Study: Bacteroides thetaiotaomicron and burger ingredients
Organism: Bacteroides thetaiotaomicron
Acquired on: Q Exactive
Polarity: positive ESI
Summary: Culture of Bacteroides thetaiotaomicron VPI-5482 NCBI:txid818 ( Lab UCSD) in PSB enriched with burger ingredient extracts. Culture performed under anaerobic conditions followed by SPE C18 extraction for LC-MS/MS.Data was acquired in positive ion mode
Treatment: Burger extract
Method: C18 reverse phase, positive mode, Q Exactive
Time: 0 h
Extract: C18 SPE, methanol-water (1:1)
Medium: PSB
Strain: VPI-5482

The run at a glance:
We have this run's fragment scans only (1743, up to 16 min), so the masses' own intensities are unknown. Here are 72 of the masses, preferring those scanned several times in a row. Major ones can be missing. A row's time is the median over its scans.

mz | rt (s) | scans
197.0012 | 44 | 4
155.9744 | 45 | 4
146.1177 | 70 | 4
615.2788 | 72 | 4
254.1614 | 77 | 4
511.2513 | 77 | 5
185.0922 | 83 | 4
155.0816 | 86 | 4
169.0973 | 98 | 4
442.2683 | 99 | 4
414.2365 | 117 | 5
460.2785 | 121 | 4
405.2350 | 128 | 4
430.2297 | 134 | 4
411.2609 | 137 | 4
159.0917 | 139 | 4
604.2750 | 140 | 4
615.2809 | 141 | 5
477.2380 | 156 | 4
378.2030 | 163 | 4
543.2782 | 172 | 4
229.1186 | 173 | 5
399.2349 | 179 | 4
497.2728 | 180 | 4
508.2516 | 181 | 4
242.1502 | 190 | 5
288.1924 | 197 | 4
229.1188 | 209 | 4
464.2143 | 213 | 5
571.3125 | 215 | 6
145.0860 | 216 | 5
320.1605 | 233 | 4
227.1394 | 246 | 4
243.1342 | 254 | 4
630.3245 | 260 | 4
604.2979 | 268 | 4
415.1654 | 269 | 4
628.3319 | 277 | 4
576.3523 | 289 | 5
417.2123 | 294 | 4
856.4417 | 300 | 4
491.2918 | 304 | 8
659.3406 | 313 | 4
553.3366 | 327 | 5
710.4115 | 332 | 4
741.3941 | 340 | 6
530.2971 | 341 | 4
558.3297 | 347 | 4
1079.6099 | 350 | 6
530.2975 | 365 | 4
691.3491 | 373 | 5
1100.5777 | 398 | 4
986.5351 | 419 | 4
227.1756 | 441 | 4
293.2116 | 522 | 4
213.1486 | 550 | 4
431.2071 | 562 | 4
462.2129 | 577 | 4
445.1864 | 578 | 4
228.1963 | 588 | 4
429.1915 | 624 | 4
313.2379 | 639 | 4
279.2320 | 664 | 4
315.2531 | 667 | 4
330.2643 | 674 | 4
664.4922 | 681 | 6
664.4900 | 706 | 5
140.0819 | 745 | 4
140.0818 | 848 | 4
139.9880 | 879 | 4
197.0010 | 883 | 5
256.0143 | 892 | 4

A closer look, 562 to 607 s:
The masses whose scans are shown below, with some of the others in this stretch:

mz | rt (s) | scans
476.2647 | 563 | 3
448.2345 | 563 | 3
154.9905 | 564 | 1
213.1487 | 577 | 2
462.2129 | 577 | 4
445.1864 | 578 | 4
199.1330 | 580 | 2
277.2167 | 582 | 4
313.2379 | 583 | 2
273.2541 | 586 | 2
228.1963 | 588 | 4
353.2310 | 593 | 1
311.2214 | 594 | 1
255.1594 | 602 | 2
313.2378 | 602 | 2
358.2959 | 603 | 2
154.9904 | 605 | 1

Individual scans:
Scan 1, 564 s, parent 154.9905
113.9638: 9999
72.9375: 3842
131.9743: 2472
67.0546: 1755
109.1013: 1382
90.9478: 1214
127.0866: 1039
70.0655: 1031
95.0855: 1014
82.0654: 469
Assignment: Likely iron adduct ion: FeC4H7N2O+. Estimated probability 0.96.

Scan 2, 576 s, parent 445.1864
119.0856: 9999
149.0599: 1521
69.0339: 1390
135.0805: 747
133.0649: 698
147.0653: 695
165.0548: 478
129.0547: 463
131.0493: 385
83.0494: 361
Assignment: Ion C24H29O8+, likely [M+H]+ of C24H28O8; structure open. Estimated probability 0.75.
Fragment ions:
69.0339: C4H5O+
119.0856: C9H11+
129.0547: C6H9O3+
133.0649: C9H9O+
135.0805: C9H11O+
147.0653: C6H11O4+
149.0599: C9H9O2+
165.0548: C9H9O3+

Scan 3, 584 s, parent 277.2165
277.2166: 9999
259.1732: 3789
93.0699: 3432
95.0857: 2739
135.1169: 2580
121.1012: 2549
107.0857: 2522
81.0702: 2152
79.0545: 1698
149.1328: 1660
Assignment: The ion is C18H29O2+. Estimated probability 1.00. Class: Fatty Acyls.
Fragment ions:
79.0545: C6H7+
81.0702: C6H9+
93.0699: C7H9+
95.0857: C7H11+
107.0857: C8H11+
121.1012: C9H13+
135.1169: C10H15+
149.1328: C11H17+
277.2166: C18H29O2+ (precursor)

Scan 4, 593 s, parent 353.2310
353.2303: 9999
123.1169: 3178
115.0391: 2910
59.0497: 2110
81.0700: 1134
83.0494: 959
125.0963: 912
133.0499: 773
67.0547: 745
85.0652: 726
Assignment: Small ions: 133.0499 C5H9O4+, 125.0963 C8H13O+, 123.1169 C9H15+, 115.0391 C5H7O3+, 85.0652 C5H9O+, 83.0494 C5H7O+, 81.0700 C6H9+, 67.0547 C5H7+, 59.0497 C3H7O+. Ranked ion formulas (unconfirmed): C18H34NaO5+, score 0.17. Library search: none. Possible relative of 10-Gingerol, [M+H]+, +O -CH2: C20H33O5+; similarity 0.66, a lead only.

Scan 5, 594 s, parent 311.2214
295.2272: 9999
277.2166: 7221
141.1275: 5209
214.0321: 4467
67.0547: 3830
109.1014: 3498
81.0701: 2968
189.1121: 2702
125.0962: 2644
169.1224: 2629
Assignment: The ion is C18H31O4+. Estimated probability 1.00.
Fragment ions:
67.0547: C5H7+
81.0701: C6H9+
109.1014: C8H13+
125.0962: C8H13O+
141.1275: C9H17O+
169.1224: C10H17O2+
189.1121: C9H17O4+

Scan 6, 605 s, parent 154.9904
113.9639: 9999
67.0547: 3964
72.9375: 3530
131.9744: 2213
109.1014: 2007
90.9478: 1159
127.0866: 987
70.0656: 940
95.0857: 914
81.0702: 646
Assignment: Likely iron adduct ion: FeC4H7N2O+. Estimated probability 0.91.

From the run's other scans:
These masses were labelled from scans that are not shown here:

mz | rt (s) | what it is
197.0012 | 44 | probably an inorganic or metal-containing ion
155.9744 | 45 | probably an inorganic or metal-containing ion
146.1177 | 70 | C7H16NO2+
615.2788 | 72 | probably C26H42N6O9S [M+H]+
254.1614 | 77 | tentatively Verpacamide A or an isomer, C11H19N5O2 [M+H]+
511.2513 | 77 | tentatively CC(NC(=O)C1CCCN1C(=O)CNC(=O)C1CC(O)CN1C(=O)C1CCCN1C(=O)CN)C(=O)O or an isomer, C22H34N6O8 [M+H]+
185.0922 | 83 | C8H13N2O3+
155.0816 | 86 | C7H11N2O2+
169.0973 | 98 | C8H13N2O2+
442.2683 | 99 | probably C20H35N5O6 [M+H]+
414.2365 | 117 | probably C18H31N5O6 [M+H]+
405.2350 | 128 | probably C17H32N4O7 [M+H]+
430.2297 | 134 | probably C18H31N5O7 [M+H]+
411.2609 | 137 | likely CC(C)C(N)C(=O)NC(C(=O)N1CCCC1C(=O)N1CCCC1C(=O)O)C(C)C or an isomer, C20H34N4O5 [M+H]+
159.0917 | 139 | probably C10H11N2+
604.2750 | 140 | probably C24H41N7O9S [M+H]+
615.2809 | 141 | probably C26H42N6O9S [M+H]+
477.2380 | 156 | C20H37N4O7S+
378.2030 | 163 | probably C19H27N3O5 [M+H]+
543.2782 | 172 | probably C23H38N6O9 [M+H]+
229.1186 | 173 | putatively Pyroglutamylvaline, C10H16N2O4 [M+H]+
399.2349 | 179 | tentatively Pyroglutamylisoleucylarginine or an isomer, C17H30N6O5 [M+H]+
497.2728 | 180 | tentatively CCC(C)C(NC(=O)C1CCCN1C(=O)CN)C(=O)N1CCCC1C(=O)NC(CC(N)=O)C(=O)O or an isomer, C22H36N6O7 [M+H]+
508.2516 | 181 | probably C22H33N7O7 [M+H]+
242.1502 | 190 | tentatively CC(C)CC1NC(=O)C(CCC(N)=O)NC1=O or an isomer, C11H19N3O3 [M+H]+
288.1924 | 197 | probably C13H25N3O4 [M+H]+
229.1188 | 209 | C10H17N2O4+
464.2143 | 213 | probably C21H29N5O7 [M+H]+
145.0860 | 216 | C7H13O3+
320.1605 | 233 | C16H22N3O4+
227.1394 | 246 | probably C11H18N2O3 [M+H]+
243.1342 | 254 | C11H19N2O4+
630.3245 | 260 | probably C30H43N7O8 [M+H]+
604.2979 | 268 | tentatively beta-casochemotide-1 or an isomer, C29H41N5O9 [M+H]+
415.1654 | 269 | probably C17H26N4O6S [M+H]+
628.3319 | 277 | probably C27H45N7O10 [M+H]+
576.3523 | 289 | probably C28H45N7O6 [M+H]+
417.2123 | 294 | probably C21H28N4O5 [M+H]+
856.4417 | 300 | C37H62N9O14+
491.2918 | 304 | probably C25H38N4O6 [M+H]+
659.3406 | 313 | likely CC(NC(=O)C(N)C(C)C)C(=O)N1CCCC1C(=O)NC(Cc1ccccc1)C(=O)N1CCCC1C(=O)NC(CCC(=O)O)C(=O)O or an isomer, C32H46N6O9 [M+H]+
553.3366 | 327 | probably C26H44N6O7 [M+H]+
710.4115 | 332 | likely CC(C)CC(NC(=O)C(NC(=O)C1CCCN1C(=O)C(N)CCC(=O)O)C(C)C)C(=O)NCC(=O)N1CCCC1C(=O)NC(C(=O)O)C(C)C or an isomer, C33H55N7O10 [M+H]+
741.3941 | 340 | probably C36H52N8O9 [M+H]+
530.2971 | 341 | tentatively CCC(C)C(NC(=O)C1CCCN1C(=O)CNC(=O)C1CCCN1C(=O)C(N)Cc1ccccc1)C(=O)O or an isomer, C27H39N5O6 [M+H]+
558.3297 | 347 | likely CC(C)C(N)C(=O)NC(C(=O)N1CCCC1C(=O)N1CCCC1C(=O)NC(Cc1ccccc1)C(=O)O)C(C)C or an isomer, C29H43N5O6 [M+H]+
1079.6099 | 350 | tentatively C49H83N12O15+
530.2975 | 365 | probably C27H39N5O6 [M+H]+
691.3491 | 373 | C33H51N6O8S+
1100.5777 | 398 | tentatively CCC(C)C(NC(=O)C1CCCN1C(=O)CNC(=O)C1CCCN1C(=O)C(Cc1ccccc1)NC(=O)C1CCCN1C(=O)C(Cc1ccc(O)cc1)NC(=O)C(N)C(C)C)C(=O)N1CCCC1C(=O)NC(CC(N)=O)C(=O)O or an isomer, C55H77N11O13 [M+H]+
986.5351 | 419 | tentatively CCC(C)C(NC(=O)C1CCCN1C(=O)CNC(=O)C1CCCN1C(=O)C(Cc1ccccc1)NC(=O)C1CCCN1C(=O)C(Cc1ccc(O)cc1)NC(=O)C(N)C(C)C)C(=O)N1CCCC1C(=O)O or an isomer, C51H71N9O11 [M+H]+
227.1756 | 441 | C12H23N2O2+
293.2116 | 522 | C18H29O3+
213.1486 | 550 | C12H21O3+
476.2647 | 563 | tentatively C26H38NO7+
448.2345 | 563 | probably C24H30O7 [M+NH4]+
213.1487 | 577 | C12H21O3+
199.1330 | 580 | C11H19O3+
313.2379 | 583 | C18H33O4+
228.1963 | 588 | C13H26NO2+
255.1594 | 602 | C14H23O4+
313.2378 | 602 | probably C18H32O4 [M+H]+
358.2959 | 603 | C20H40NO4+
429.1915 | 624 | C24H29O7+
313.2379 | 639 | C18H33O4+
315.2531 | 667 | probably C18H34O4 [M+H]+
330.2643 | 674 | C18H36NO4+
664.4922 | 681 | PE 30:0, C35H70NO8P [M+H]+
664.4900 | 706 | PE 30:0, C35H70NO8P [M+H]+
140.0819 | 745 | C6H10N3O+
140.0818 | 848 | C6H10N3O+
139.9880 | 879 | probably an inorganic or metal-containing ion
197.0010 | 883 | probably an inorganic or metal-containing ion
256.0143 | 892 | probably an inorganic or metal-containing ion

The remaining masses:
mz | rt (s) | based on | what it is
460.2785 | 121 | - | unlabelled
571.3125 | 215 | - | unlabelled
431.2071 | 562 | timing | probably [M+H]+ of the molecule that gives 448.2345 (C24H30O7)
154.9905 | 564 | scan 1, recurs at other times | probably an iron adduct ion (perhaps background, or a peak's tail)
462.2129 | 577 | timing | probably [M+NH4]+ of the molecule that gives 445.1864 (C24H28O8)
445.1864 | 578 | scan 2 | probably C24H28O8 [M+H]+
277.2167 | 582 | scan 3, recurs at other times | C18H29O2+ (perhaps background, or a peak's tail)
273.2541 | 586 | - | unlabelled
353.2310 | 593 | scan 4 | unlabelled
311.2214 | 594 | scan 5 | C18H31O4+
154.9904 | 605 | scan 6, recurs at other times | probably an iron adduct ion (perhaps background, or a peak's tail)
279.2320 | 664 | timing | probably [M+H-2H2O]+ of the molecule that gives 315.2531 (C18H34O4)

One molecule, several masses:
- At 563 s, 2 masses probably come from one molecule, C24H30O7: 448.2345 [M+NH4]+ and 431.2071 [M+H]+.
- At 578 s, 2 masses probably come from one molecule, C24H28O8: 445.1864 [M+H]+ and 462.2129 [M+NH4]+.
- At 667 s, 2 masses probably come from one molecule, C18H34O4: 315.2531 [M+H]+ and 279.2320 [M+H-2H2O]+.